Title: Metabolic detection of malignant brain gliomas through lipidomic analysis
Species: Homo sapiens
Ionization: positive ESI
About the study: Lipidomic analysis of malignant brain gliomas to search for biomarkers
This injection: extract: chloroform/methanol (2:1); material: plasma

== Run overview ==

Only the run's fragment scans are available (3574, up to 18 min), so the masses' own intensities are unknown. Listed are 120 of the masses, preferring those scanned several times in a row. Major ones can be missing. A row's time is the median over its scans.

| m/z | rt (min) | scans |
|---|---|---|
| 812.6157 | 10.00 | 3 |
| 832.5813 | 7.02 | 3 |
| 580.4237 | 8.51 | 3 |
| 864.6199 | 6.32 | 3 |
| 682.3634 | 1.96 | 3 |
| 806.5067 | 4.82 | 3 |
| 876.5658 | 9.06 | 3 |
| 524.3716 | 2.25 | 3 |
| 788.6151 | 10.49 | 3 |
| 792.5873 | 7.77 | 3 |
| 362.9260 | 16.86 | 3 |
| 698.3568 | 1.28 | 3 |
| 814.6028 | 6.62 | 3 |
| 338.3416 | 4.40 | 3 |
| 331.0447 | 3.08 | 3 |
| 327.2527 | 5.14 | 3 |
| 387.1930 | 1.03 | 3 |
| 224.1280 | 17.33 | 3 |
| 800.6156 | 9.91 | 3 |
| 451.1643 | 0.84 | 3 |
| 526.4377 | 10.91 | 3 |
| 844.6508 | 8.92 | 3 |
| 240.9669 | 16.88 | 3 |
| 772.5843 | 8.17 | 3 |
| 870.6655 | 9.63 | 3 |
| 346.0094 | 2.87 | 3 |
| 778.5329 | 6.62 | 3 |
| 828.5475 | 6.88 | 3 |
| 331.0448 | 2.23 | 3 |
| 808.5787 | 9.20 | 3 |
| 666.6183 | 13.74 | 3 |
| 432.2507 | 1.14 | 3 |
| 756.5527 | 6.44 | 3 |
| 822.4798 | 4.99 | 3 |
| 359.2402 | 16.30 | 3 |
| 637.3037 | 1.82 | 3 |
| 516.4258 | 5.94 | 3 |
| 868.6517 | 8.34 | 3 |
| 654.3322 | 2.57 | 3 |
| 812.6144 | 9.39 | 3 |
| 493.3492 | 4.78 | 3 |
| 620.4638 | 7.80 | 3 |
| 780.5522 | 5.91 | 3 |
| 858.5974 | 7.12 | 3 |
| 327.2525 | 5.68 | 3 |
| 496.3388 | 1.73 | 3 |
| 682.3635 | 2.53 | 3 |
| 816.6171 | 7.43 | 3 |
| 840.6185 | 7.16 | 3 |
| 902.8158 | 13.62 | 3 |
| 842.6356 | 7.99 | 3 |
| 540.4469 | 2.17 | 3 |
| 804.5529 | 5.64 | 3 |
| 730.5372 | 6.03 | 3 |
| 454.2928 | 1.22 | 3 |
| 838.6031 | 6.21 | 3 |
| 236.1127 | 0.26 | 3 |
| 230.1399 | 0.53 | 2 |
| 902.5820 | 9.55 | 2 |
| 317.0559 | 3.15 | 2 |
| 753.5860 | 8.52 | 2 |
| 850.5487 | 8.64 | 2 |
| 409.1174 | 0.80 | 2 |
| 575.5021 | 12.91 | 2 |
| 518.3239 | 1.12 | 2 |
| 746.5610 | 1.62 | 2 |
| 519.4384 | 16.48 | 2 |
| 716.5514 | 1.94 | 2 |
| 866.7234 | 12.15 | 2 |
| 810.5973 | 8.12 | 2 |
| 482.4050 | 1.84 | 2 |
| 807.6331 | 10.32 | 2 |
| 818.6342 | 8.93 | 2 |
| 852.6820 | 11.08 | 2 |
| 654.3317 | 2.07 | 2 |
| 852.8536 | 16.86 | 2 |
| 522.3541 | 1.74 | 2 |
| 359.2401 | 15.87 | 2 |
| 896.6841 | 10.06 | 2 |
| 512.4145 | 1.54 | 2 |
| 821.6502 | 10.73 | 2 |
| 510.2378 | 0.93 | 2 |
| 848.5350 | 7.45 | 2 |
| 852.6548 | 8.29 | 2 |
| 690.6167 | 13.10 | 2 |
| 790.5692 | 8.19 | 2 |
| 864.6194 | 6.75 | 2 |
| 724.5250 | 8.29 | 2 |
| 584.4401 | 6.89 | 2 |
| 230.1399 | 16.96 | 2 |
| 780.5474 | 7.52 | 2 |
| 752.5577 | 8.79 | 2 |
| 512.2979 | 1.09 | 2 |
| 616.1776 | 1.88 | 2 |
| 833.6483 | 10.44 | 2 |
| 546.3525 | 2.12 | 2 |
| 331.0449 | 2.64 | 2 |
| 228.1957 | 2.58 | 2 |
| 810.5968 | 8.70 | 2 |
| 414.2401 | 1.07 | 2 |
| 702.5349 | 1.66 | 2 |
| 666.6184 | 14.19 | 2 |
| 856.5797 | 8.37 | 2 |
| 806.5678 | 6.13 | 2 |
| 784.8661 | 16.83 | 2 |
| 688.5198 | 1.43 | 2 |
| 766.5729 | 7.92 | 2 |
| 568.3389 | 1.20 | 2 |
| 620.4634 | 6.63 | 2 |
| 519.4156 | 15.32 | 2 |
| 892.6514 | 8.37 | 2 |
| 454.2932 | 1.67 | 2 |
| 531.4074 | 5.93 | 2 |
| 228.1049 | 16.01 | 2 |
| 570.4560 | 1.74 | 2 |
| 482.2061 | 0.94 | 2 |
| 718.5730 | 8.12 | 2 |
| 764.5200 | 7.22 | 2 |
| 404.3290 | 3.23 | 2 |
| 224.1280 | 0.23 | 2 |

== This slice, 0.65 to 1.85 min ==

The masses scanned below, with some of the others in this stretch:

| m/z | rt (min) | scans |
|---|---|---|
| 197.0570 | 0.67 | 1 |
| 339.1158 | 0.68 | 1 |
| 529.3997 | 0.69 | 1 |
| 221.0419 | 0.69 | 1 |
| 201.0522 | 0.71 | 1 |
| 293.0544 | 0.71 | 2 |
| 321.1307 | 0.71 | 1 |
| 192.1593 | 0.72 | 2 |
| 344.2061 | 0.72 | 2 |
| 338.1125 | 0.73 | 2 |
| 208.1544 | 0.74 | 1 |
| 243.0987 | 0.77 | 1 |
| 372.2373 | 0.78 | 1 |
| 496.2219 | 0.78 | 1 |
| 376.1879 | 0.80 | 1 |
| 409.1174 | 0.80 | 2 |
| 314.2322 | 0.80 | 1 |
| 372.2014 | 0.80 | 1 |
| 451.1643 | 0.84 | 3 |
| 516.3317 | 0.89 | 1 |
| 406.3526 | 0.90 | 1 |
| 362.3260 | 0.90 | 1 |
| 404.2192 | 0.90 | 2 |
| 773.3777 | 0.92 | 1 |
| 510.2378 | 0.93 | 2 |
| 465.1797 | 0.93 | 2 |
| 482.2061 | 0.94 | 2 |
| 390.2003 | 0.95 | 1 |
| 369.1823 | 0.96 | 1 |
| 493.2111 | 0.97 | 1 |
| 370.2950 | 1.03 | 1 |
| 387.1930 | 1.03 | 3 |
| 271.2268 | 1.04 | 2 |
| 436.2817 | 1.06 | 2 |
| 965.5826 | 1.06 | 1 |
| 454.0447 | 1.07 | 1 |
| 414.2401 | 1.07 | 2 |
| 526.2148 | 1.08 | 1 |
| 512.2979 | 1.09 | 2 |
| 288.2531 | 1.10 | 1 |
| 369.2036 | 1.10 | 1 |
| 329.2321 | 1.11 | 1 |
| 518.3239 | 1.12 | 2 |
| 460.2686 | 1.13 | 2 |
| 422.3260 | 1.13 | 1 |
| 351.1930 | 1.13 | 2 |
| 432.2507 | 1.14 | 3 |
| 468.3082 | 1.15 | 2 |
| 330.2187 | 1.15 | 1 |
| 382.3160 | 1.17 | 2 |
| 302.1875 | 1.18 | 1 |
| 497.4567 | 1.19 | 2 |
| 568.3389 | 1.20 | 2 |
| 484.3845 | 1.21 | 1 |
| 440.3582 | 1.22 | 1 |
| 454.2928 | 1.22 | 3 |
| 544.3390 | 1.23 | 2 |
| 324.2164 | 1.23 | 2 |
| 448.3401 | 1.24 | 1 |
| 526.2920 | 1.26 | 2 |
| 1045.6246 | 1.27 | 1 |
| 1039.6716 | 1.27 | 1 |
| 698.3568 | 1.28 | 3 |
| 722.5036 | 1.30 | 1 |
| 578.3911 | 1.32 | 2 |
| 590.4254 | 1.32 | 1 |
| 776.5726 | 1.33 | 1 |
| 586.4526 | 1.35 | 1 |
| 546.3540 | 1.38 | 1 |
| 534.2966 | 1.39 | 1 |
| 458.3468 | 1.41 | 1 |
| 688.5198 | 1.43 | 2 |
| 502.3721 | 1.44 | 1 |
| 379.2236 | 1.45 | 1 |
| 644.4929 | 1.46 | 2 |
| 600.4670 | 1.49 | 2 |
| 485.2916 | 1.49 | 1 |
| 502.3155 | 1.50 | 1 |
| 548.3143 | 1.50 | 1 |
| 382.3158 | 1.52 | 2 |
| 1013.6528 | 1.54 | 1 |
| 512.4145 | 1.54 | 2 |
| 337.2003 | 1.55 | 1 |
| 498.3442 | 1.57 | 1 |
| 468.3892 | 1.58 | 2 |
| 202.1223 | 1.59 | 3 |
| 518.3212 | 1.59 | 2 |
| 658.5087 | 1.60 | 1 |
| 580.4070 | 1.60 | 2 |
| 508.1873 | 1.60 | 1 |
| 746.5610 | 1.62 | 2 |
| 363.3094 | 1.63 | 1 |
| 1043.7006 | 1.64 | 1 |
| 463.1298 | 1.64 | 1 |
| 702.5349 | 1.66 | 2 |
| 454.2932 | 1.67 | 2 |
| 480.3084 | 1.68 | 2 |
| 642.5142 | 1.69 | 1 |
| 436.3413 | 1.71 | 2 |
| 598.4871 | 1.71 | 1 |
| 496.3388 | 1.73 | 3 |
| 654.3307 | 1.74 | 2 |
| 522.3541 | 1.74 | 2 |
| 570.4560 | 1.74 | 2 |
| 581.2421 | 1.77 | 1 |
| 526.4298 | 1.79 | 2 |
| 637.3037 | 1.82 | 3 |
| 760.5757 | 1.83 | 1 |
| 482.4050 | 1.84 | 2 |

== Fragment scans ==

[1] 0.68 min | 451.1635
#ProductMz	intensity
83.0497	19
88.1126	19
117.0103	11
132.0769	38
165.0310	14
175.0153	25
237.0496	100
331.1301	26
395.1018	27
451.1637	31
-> Tentative composition C23H24ClN6O2+. Confidence 0.53.
Peaks:
- 83.0497 C5H7O+
- 88.1126 C5H14N+
- 117.0103 C5H6ClO+
- 132.0769 C4H10N3O2+
- 175.0153 C5H6ClN3O2+•
- 331.1301 C18H15N6O+ (C5H9ClO lost)
- 395.1018 C19H16ClN6O2+ (C4H8 lost)
- 451.1637 precursor

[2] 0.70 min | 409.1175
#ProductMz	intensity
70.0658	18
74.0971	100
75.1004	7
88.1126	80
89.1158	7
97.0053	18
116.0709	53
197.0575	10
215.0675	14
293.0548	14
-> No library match. Candidate ion formulas, none certain: C17H21N4O6S+, score 0.15. Small ions: 116.0709 C5H10NO2+, 88.1126 C5H14N+, 74.0971 C4H12N+, 70.0658 C4H8N+.

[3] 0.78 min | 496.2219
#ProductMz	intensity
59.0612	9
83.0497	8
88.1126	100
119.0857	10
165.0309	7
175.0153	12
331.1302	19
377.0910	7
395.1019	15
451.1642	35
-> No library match. Formula: undetermined. Mass differences fit C2H7N to 451.1642. Small ions: 119.0857 C9H11+, 88.1126 C5H14N+, 59.0612 C2H7N2+.

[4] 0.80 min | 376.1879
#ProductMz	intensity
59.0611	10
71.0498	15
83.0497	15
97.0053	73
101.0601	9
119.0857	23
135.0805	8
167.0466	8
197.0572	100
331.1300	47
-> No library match. Formula: undetermined. Mass differences fit C2H7N to 331.1300. Small ions: 119.0857 C9H11+, 71.0498 C4H7O+, 59.0611 C2H7N2+.

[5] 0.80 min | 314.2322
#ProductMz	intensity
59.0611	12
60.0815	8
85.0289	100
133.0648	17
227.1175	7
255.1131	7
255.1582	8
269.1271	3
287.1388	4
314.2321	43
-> Level 3: CAR 10:1 | C17H31NO4 | [M+H]+.
Peaks:
- 60.0815 C3H10N+
- 85.0289 C4H5O2+
- 133.0648 C9H9O+
- 255.1582 C14H23O4+ (C3H9N lost)
- 314.2321 precursor

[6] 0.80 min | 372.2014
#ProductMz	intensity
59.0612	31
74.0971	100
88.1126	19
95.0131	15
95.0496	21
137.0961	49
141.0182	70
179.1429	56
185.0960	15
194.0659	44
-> Ion formula C18H30NO7+; adduct and structure open. Confidence 0.99.
Peaks:
- 95.0131 C5H3O2+
- 95.0496 C6H7O+
- 137.0961 C9H13O+
- 141.0182 C6H5O4+
- 179.1429 C12H19O+ (C6H11NO6 lost)
- 185.0960 C13H13O+
- 194.0659 C6H12NO6+ (C12H18O lost)

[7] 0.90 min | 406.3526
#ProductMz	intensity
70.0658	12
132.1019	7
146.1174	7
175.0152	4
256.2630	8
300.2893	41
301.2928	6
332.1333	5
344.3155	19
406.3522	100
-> Ion formula C22H48NO5+; adduct and structure open. Confidence 0.98. Likely class: Organonitrogen compounds.
Peaks:
- 70.0658 C4H8N+
- 132.1019 C6H14NO2+
- 146.1174 C7H16NO2+
- 256.2630 C16H34NO+ (C6H14O4 lost)
- 300.2893 C18H38NO2+ (C4H10O3 lost)
- 344.3155 C20H42NO3+ (C2H6O2 lost)
- 406.3522 precursor

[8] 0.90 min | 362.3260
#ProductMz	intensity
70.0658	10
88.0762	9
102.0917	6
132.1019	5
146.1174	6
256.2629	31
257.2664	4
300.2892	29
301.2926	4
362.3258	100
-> Ion formula C20H44NO4+; adduct and structure open. Confidence 1.00. Likely class: Organonitrogen compounds.
Peaks:
- 70.0658 C4H8N+
- 88.0762 C4H10NO+
- 102.0917 C5H12NO+
- 132.1019 C6H14NO2+
- 146.1174 C7H16NO2+
- 256.2629 C16H34NO+ (C4H10O3 lost)
- 300.2892 C18H38NO2+ (C2H6O2 lost)
- 362.3258 precursor

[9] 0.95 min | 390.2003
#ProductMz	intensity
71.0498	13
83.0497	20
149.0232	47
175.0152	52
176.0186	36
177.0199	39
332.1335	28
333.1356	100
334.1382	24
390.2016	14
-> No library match. Formula: undetermined. Small ions: 71.0498 C4H7O+.

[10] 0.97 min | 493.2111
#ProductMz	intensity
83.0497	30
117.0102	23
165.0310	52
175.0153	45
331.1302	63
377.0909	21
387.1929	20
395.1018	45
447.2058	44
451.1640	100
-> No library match. Formula: undetermined. Mass differences fit C3H6 to 451.1640, CH2O2 to 447.2058.

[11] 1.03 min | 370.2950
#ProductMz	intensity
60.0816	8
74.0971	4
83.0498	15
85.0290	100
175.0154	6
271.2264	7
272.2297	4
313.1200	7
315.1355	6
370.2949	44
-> acylcarnitine; CAR 14:1; C21H39NO4; [M+H]+.
Peaks:
- 60.0816 C3H10N+
- 74.0971 C4H12N+
- 83.0498 C5H7O+
- 85.0290 C4H5O2+
- 271.2264 C16H31O3+ (C5H9NO lost)
- 370.2949 precursor

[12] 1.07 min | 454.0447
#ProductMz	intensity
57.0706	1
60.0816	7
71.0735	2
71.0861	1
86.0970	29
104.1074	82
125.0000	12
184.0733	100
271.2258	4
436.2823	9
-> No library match. Formula: undetermined. Small ions: 104.1074 C5H14NO+, 86.0970 C5H12N+, 60.0816 C3H10N+.

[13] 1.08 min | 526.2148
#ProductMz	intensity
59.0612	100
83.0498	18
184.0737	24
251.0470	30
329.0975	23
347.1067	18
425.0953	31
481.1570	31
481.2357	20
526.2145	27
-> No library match. Formula: undetermined. Mass differences fit C2H7N to 481.1570. Small ions: 83.0498 C5H7O+, 59.0612 C2H7N2+.

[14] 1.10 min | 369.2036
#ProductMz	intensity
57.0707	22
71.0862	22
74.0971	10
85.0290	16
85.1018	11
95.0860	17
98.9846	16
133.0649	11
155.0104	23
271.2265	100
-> Tentatively the lipid LPA 13:0 (C16H33O7P, [M+H]+). Confidence 0.54.
Peaks:
- 57.0707 C4H9+
- 71.0862 C5H11+
- 85.0290 C4H5O2+
- 85.1018 C6H13+
- 95.0860 C7H11+
- 98.9846 H4O4P+
- 133.0649 C9H9O+
- 155.0104 C3H8O5P+
- 271.2265 C16H31O3+ (H3PO4 lost)

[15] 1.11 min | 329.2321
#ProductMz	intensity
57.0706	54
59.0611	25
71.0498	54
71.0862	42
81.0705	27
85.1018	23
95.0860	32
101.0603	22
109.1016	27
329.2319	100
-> Tentative composition C18H33O5+. This spectrum alone may not be enough to confirm it. Confidence 0.56.
Peaks:
- 57.0706 C4H9+
- 71.0498 C4H7O+
- 71.0862 C5H11+
- 81.0705 C6H9+
- 85.1018 C6H13+
- 95.0860 C7H11+
- 101.0603 C5H9O2+
- 109.1016 C8H13+
- 329.2319 precursor

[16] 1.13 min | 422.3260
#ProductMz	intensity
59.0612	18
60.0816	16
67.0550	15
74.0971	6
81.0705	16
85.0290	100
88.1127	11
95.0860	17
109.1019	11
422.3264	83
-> Ion formula C25H44NO4+; adduct and structure open. Confidence 1.00. Likely class: Fatty Acyls.
Peaks:
- 60.0816 C3H10N+
- 67.0550 C5H7+
- 74.0971 C4H12N+
- 81.0705 C6H9+
- 85.0290 C4H5O2+
- 88.1127 C5H14N+
- 95.0860 C7H11+
- 109.1019 C8H13+
- 422.3264 precursor

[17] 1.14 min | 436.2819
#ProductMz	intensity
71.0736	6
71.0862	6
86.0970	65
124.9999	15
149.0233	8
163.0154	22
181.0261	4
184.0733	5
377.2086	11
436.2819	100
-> Tentative composition C21H43NO6P+. Another ion of the same compound would help confirm this. Confidence 0.84.
Peaks:
- 71.0862 C5H11+
- 86.0970 C5H12N+
- 124.9999 C2H6O4P+
- 149.0233 C8H5O3+
- 163.0154 C5H8O4P+
- 181.0261 C5H10O5P+
- 184.0733 C5H15NO4P+
- 377.2086 C18H34O6P+ (C3H9N lost)
- 436.2819 precursor

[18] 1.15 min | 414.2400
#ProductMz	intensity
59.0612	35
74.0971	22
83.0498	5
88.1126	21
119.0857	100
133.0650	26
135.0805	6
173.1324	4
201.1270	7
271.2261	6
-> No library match. Formula: undetermined. Small ions: 119.0857 C9H11+, 88.1126 C5H14N+, 74.0971 C4H12N+, 59.0612 C2H7N2+.

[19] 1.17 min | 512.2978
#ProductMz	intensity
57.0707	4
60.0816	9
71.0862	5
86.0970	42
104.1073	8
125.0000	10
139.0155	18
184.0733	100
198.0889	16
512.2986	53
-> Tentatively the lipid PC 15:0;O (C23H46NO9P, [M+H]+). Confidence 0.68.
Peaks:
- 57.0707 C4H9+
- 60.0816 C3H10N+
- 71.0862 C5H11+
- 86.0970 C5H12N+
- 104.1073 C5H14NO+
- 125.0000 C2H6O4P+
- 139.0155 C3H8O4P+
- 184.0733 C5H15NO4P+
- 198.0889 C6H17NO4P+
- 512.2986 precursor

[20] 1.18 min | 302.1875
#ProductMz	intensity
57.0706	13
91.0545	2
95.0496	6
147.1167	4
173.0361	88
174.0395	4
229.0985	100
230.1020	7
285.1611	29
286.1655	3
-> Likely formula C15H25O3P ([M+NH4]+, ion C15H29NO3P+). Confidence 0.83. Likely class: Benzene and substituted derivatives.
Peaks:
- 57.0706 C4H9+
- 173.0361 C7H10O3P+ (C8H19N lost)
- 229.0985 C11H18O3P+ (C4H11N lost)
- 285.1611 C15H26O3P+ (NH3 lost)
Structure candidates for C15H25O3P [M+NH4]+, most likely first:
- (2,4-ditert-butylphenoxy)-methylphosphinic acid, CC(C)(C)c1ccc(OP(C)(=O)O)c(C(C)(C)C)c1, p=0.28
- CC(C)(C)c1cc(OP(C)(=O)O)cc(C(C)(C)C)c1 (in silico), p=0.03
- none of these, p=0.69

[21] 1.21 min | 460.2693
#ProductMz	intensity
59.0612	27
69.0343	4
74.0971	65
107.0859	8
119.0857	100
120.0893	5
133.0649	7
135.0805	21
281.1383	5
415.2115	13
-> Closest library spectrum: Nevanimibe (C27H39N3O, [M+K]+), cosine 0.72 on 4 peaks; too weak to name it. Formula: undetermined. Mass differences fit C2H7N to 415.2115. Small ions: 119.0857 C9H11+, 107.0859 C8H11+, 74.0971 C4H12N+, 59.0612 C2H7N2+.

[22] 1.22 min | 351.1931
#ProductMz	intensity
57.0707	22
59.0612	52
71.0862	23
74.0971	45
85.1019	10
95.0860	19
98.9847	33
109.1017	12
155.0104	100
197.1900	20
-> Comes out with scan 14, and together they fit one molecule, C16H33O7P, as [M+H]+ there and [M+H-H2O]+ here. Tentatively the lipid LPA 13:0 (C16H33O7P, [M+H-H2O]+). Confidence 0.52.
Peaks:
- 57.0707 C4H9+
- 71.0862 C5H11+
- 85.1019 C6H13+
- 95.0860 C7H11+
- 98.9847 H4O4P+
- 109.1017 C8H13+
- 155.0104 C3H8O5P+ (C13H24O lost)
- 197.1900 C13H25O+ (C3H7O5P lost)

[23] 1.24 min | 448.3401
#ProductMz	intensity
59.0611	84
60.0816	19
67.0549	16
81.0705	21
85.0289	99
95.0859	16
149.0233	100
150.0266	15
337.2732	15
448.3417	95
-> Tentative composition C27H46NO4+. Confidence 0.71.
Peaks:
- 60.0816 C3H10N+
- 67.0549 C5H7+
- 81.0705 C6H9+
- 85.0289 C4H5O2+
- 95.0859 C7H11+
- 149.0233 C8H5O3+
- 337.2732 C21H37O3+ (C6H9NO lost)
- 448.3417 precursor

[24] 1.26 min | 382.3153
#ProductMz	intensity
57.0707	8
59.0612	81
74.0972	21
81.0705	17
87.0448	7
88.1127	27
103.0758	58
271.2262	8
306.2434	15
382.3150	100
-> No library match. Formula: undetermined. Small ions: 88.1127 C5H14N+, 87.0448 C4H7O2+, 81.0705 C6H9+, 74.0972 C4H12N+, 59.0612 C2H7N2+, 57.0707 C4H9+.

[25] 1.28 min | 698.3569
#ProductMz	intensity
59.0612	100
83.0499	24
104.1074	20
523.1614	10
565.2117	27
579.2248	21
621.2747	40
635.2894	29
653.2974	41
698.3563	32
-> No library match. Formula: undetermined. Small ions: 104.1074 C5H14NO+, 83.0499 C5H7O+, 59.0612 C2H7N2+.

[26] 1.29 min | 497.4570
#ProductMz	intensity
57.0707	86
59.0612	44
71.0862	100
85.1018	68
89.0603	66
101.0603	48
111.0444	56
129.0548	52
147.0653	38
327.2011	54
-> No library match. Formula: undetermined. Small ions: 89.0603 C4H9O2+, 85.1018 C6H13+, 71.0862 C5H11+, 59.0612 C2H7N2+, 57.0707 C4H9+.

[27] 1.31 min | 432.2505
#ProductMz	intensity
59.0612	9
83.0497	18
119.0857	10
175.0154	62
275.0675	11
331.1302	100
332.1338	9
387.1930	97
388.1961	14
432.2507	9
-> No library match. Formula: undetermined. Mass differences fit C2H7N to 387.1930. Small ions: 119.0857 C9H11+, 83.0497 C5H7O+, 59.0612 C2H7N2+.

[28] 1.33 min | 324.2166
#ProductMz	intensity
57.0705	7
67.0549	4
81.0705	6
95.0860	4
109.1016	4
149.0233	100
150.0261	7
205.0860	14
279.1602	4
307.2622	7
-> [M+NH4]+ of C18H26O4; a weak lead is 2-O-(3-methylbutyl) 1-O-pentyl benzene-1,2-dicarboxylate, CCCCCOC(=O)c1ccccc1C(=O)OCCC(C)C or something close to it. Confidence 0.50. Likely class: Benzene and substituted derivatives.
Peaks:
- 57.0705 C4H9+
- 81.0705 C6H9+
- 95.0860 C7H11+
- 109.1016 C8H13+
- 149.0233 C8H5O3+
- 279.1602 C16H23O4+ (C2H7N lost)

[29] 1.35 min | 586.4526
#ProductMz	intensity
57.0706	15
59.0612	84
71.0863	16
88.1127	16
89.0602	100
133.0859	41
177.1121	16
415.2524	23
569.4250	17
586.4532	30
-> Likely formula C29H60O10 ([M+NH4]+, ion C29H64NO10+). Confidence 0.71.
Peaks:
- 57.0706 C4H9+
- 71.0863 C5H11+
- 89.0602 C4H9O2+
- 133.0859 C6H13O3+
- 177.1121 C8H17O4+
- 415.2524 C18H39O10+ (C11H25N lost)
- 569.4250 C29H61O10+ (NH3 lost)
- 586.4532 precursor
Structure candidates for C29H60O10 [M+NH4]+, most likely first:
- CCCCCCCCCCCOCCOCCOCCOCCOCCOCCOCCOCCOCCO, p=0.10
- none of these, p=0.90

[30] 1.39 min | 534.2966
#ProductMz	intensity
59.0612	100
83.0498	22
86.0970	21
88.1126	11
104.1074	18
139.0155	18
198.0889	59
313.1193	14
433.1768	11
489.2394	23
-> Ion formula C24H50KNO7P+; adduct and structure open. Confidence 0.91. Likely class: Glycerophospholipids. This scan alone may not settle the call.
Peaks:
- 83.0498 C5H7O+
- 86.0970 C5H12N+
- 88.1126 C5H14N+
- 104.1074 C5H14NO+
- 433.1768 C18H35KO7P+ (C6H15N lost)
- 489.2394 C22H43KO7P+ (C2H7N lost)

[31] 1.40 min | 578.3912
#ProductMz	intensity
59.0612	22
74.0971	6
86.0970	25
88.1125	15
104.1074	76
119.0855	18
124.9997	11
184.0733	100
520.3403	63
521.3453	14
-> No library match. Formula: undetermined. Small ions: 119.0855 C9H11+, 104.1074 C5H14NO+, 88.1125 C5H14N+, 86.0970 C5H12N+, 74.0971 C4H12N+, 59.0612 C2H7N2+.

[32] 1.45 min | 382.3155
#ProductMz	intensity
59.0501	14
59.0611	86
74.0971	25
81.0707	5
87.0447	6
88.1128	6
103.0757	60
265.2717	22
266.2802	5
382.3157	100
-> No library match. Formula: undetermined. Small ions: 88.1128 C5H14N+, 87.0447 C4H7O2+, 81.0707 C6H9+, 74.0971 C4H12N+, 59.0611 C2H7N2+, 59.0501 C3H7O+.

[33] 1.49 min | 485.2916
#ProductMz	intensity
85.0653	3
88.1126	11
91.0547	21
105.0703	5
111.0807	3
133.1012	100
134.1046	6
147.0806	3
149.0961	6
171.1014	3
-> Likely CCCc1ccc(C2OC(C(O)CO)C3OC(c4ccc(CCC)cc4)OC(CCC)C3O2)cc1 (C29H40O6, [M+H]+). Confidence 0.74. Likely class: Benzene and substituted derivatives.
Peaks:
- 91.0547 C7H7+ benzyl/tropylium
- 105.0703 C8H9+
- 133.1012 C10H13+
- 149.0961 C10H13O+
Structure candidates for C29H40O6 [M+H]+, most likely first:
- CCCc1ccc(C2OC(C(O)CO)C3OC(c4ccc(CCC)cc4)OC(CCC)C3O2)cc1, p=0.74
- none of these, p=0.26

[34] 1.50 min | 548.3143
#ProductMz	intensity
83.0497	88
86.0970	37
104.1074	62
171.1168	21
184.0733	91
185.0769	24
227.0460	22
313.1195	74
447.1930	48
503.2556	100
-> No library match. Formula: undetermined. Small ions: 171.1168 C13H15+, 104.1074 C5H14NO+, 86.0970 C5H12N+, 83.0497 C5H7O+.

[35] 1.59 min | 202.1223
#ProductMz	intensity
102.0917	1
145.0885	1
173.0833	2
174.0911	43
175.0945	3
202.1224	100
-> Tentatively 6-ethoxy-2,4-dimethylquinoline, CCOc1ccc2nc(C)cc(C)c2c1 (C13H15NO, [M+H]+). Confidence 0.67. Likely class: Quinolines and derivatives.
Peaks:
- 174.0911 C11H12NO+ (C2H4 lost)
- 202.1224 precursor
Structure candidates for C13H15NO [M+H]+, most likely first:
- 6-ethoxy-2,4-dimethylquinoline, CCOc1ccc2nc(C)cc(C)c2c1, p=0.67
- none of these, p=0.33

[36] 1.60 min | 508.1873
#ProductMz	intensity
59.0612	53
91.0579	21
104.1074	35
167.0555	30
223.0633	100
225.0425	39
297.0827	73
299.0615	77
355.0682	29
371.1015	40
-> Likely siloxane background ion. Confidence 0.95.

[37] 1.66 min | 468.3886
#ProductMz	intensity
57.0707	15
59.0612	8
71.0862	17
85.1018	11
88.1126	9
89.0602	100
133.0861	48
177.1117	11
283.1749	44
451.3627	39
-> [M+NH4]+ of C24H50O7; a weak lead is Hexaethylene glycol monododecyl ether, CCCCCCCCCCCCOCCOCCOCCOCCOCCOCCO or something close to it. Confidence 0.65. Likely class: Organooxygen compounds.
Peaks:
- 57.0707 C4H9+
- 71.0862 C5H11+
- 85.1018 C6H13+
- 283.1749 C12H27O7+ (C12H27N lost)
- 451.3627 C24H51O7+ (NH3 lost)

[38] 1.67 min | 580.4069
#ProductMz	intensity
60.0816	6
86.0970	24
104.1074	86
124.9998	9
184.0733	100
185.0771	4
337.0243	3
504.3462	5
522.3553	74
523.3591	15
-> Tentative composition C28H59N3O7P+. Confidence 0.74. Likely class: Glycerophospholipids.
Peaks:
- 60.0816 C3H10N+
- 86.0970 C5H12N+
- 104.1074 C5H14NO+
- 124.9998 C2H6O4P+
- 504.3462 C26H51NO6P+ (C2H8N2O lost)
- 522.3553 C26H53NO7P+ (C2H6N2 lost)

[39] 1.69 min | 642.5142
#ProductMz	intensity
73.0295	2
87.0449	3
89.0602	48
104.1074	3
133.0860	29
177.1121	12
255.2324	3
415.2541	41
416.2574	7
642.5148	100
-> Likely formula C33H68O10 ([M+NH4]+, ion C33H72NO10+). Confidence 0.85.
Peaks:
- 73.0295 C3H5O2+
- 87.0449 C4H7O2+
- 89.0602 C4H9O2+
- 133.0860 C6H13O3+
- 177.1121 C8H17O4+
- 255.2324 C16H31O2+
- 415.2541 C18H39O10+
- 642.5148 precursor
Structure candidates for C33H68O10 [M+NH4]+, most likely first:
- CCCCCCCCCCCCCCCOCCOCCOCCOCCOCCOCCOCCOCCOCCO, p=0.46
- CCCCCCCCCCCCCC(C)OCCOCCOCCOCCOCCOCCOCCOCCOCCO (in silico), p=0.03
- none of these, p=0.51

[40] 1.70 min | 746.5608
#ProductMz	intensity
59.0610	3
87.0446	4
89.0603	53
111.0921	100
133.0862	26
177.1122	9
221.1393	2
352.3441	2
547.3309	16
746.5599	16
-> Tentative composition C37H80NO13+. This spectrum alone may not be enough to confirm it.

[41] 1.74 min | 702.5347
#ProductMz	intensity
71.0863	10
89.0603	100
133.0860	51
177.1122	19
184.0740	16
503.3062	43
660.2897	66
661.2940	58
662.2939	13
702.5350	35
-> Likely formula C35H72O12 ([M+NH4]+, ion C35H76NO12+). Confidence 0.80. Likely class: Organooxygen compounds. This scan alone may not settle the call.
Peaks:
- 71.0863 C5H11+
- 89.0603 C4H9O2+
- 133.0860 C6H13O3+
- 177.1122 C8H17O4+
- 503.3062 C22H47O12+ (C13H29N lost)
- 702.5350 precursor
Structure candidates for C35H72O12 [M+NH4]+, most likely first:
- CCCCCCCCCCCCCOCCOCCOCCOCCOCCOCCOCCOCCOCCOCCOCCO, p=0.41
- CC(C)CCCCCCCCCCOCCOCCOCCOCCOCCOCCOCCOCCOCCOCCOCCO, p=0.03
- none of these, p=0.56

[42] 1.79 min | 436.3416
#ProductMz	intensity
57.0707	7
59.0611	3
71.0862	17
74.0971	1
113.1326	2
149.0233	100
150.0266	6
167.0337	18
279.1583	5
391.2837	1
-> Likely formula C26H42O4 ([M+NH4]+, ion C26H46NO4+). Confidence 0.93. Likely class: Benzene and substituted derivatives.
Peaks:
- 57.0707 C4H9+
- 71.0862 C5H11+
- 149.0233 C8H5O3+
- 167.0337 C8H7O4+
- 279.1583 C16H23O4+ (C10H23N lost)
Structure candidates for C26H42O4 [M+NH4]+, most likely first:
- Dinonyl phthalate, CCCCCCCCCOC(=O)c1ccccc1C(=O)OCCCCCCCCC, p=0.11
- Octyl decyl phthalate, CCCCCCCCCCOC(=O)c1ccccc1C(=O)OCCCCCCCC, p=0.05
- 1-O-heptyl 2-O-undecyl benzene-1,2-dicarboxylate, CCCCCCCCCCCOC(=O)c1ccccc1C(=O)OCCCCCCC, p=0.04
- bis(2-ethylheptyl) benzene-1,2-dicarboxylate, CCCCCC(CC)COC(=O)c1ccccc1C(=O)OCC(CC)CCCCC, p=0.03
- none of these, p=0.77

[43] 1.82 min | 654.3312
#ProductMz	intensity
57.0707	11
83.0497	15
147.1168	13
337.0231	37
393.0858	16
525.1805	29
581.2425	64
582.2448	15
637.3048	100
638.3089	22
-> Tentatively CC(C)(C)c1ccc(OP2(=O)OCC3(CO2)COP(=O)(Oc2ccc(C(C)(C)C)cc2C(C)(C)C)OC3)c(C(C)(C)C)c1 (C33H50O8P2, [M+NH4]+). Confidence 0.64. Likely class: Organic phosphoric acids and derivatives.
Peaks:
- 57.0707 C4H9+
- 83.0497 C5H7O+
- 147.1168 C11H15+
- 393.0858 C15H23O8P2+
- 525.1805 C25H35O8P2+ (C8H19N lost)
- 581.2425 C29H43O8P2+ (C4H11N lost)
- 637.3048 C33H51O8P2+ (NH3 lost)
Structure candidates for C33H50O8P2 [M+NH4]+, most likely first:
- CC(C)(C)c1ccc(OP2(=O)OCC3(CO2)COP(=O)(Oc2ccc(C(C)(C)C)cc2C(C)(C)C)OC3)c(C(C)(C)C)c1, p=0.64
- none of these, p=0.36

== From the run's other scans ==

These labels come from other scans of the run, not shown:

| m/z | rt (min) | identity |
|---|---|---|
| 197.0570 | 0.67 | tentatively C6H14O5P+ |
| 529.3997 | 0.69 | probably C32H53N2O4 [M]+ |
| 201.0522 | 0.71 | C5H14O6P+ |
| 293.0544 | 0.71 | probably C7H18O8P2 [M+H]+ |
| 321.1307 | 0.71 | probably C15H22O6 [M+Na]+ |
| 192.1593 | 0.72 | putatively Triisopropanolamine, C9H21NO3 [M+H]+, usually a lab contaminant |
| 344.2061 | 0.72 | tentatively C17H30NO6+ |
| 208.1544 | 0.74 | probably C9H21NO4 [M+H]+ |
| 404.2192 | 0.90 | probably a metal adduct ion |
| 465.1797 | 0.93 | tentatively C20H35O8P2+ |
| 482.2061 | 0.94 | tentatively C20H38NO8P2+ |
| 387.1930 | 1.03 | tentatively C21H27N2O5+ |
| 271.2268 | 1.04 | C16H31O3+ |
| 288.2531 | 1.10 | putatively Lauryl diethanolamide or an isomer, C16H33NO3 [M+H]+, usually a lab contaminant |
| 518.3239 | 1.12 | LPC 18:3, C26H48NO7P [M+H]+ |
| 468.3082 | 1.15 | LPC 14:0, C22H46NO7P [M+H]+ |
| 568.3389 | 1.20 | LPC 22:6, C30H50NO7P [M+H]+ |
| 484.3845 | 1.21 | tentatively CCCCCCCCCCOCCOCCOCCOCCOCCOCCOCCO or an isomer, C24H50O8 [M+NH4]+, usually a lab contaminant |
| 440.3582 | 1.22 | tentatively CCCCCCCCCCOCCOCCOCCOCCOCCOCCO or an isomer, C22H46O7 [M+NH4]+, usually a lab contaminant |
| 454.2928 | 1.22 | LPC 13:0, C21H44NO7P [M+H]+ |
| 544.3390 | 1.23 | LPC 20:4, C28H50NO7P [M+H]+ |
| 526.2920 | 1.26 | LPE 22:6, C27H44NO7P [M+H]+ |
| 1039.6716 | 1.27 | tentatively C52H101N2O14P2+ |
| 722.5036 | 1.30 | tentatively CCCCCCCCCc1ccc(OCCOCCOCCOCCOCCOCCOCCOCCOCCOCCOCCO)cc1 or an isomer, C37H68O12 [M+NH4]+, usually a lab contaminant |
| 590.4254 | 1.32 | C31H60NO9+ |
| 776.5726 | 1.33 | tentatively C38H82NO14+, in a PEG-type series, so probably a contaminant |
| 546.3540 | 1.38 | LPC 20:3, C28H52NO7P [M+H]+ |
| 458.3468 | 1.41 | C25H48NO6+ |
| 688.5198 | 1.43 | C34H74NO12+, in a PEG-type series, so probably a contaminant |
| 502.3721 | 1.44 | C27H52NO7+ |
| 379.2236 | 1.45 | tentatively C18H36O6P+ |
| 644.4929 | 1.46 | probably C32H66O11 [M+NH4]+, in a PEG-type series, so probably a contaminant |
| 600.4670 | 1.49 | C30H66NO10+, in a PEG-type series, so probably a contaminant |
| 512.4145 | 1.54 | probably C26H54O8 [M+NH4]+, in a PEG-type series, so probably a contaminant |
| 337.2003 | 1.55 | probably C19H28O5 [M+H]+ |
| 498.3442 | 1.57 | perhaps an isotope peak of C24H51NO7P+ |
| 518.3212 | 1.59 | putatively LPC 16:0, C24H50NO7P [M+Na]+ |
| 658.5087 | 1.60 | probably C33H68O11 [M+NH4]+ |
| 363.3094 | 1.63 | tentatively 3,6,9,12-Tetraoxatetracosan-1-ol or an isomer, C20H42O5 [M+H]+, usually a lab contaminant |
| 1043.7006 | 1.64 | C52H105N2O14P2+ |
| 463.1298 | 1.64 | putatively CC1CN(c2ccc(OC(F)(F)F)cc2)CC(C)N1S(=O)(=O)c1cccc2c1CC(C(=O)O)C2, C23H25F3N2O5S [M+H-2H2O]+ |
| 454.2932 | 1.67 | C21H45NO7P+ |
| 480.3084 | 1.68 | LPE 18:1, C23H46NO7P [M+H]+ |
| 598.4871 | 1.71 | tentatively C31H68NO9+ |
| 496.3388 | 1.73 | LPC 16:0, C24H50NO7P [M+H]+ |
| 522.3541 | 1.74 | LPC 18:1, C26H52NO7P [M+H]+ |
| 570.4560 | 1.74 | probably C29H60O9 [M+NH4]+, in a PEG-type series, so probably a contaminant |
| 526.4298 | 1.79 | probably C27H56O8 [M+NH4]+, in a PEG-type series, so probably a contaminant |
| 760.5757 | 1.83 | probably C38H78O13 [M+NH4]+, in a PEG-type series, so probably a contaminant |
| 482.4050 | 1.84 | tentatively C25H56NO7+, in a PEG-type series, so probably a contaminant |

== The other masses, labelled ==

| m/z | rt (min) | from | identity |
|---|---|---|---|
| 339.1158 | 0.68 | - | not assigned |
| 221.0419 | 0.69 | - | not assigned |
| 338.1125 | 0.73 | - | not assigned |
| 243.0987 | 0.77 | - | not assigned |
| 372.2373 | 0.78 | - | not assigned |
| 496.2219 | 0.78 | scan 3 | not assigned |
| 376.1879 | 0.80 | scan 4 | not assigned |
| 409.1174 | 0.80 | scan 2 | not assigned |
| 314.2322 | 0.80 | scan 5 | CAR 10:1, C17H31NO4 [M+H]+ |
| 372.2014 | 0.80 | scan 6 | C18H30NO7+ |
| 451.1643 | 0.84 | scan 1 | tentatively C23H24ClN6O2+ |
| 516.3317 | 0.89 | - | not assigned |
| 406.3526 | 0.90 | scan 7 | C22H48NO5+ |
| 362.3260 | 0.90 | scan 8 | C20H44NO4+ |
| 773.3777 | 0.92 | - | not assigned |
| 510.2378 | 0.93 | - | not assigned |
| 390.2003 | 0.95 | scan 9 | not assigned |
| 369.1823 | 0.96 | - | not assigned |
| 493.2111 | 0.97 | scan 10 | not assigned |
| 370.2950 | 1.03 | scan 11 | CAR 14:1, C21H39NO4 [M+H]+ |
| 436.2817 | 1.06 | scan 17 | tentatively C21H43NO6P+ |
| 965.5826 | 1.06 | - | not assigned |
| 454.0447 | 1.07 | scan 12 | not assigned |
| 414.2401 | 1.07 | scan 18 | not assigned |
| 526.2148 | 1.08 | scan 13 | not assigned |
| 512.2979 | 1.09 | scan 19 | tentatively PC 15:0;O, C23H46NO9P [M+H]+ |
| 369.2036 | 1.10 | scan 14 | tentatively LPA 13:0, C16H33O7P [M+H]+ |
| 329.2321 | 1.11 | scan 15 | tentatively C18H33O5+ |
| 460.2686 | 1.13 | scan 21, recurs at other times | not assigned (perhaps background, or a peak's tail) |
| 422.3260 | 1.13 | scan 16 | C25H44NO4+ |
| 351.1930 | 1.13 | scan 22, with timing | probably [M+H-H2O]+ of the molecule that gives 369.2036 (tentatively LPA 13:0) |
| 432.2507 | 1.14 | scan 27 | not assigned |
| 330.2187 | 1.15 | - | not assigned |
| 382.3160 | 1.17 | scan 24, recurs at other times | not assigned (perhaps background, or a peak's tail) |
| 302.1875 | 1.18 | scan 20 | probably C15H25O3P [M+NH4]+ |
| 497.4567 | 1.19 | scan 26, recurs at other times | not assigned (perhaps background, or a peak's tail) |
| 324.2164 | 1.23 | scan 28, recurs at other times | tentatively 2-O-(3-methylbutyl) 1-O-pentyl benzene-1,2-dicarboxylate or an isomer, C18H26O4 [M+NH4]+, usually a lab contaminant (perhaps background, or a peak's tail) |
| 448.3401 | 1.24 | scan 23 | tentatively C27H46NO4+ |
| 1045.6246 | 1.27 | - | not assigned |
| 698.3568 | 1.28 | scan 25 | not assigned |
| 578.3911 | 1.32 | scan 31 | not assigned |
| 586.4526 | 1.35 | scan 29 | probably C29H60O10 [M+NH4]+ |
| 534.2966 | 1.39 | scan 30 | probably C24H50KNO7P+ |
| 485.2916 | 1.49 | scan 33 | likely CCCc1ccc(C2OC(C(O)CO)C3OC(c4ccc(CCC)cc4)OC(CCC)C3O2)cc1, C29H40O6 [M+H]+ |
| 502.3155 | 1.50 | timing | probably [M+NH4]+ of the molecule that gives 485.2916 (C29H40O6) |
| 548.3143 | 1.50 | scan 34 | not assigned |
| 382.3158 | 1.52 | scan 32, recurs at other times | not assigned (perhaps background, or a peak's tail) |
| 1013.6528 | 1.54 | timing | probably [2M+Na]+ of the molecule that gives 518.3212 (putatively LPC 16:0) |
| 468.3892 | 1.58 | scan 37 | tentatively Hexaethylene glycol monododecyl ether or an isomer, C24H50O7 [M+NH4]+, usually a lab contaminant |
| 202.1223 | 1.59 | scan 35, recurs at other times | tentatively 6-ethoxy-2,4-dimethylquinoline, C13H15NO [M+H]+ (perhaps background, or a peak's tail) |
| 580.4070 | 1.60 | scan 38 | tentatively C28H59N3O7P+ |
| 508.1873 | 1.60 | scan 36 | probably a siloxane background ion |
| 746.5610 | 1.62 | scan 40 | tentatively C37H80NO13+ |
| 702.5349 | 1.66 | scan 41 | probably C35H72O12 [M+NH4]+ |
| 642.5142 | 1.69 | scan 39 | probably C33H68O10 [M+NH4]+ |
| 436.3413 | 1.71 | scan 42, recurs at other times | probably C26H42O4 [M+NH4]+ (perhaps background, or a peak's tail) |
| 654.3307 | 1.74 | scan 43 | tentatively CC(C)(C)c1ccc(OP2(=O)OCC3(CO2)COP(=O)(Oc2ccc(C(C)(C)C)cc2C(C)(C)C)OC3)c(C(C)(C)C)c1, C33H50O8P2 [M+NH4]+, usually a lab contaminant |
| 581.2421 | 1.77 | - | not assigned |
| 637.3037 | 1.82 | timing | probably [M+H]+ of the molecule that gives 654.3307 (C33H50O8P2), usually a lab contaminant |

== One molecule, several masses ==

- At 1.10 min, 2 masses probably come from one molecule, tentatively LPA 13:0 (C16H33O7P): 369.2036 [M+H]+ and 351.1930 [M+H-H2O]+.
- At 1.49 min, 2 masses probably come from one molecule, likely CCCc1ccc(C2OC(C(O)CO)C3OC(c4ccc(CCC)cc4)OC(CCC)C3O2)cc1 (C29H40O6): 485.2916 [M+H]+ and 502.3155 [M+NH4]+.
- At 1.59 min, 2 masses probably come from one molecule, putatively LPC 16:0 (C24H50NO7P): 518.3212 [M+Na]+ and 1013.6528 [2M+Na]+.
- At 1.74 min, 2 masses probably come from one molecule, tentatively CC(C)(C)c1ccc(OP2(=O)OCC3(CO2)COP(=O)(Oc2ccc(C(C)(C)C)cc2C(C)(C)C)OC3)c(C(C)(C)C)c1 (C33H50O8P2), usually a lab contaminant: 654.3307 [M+NH4]+ and 637.3037 [M+H]+.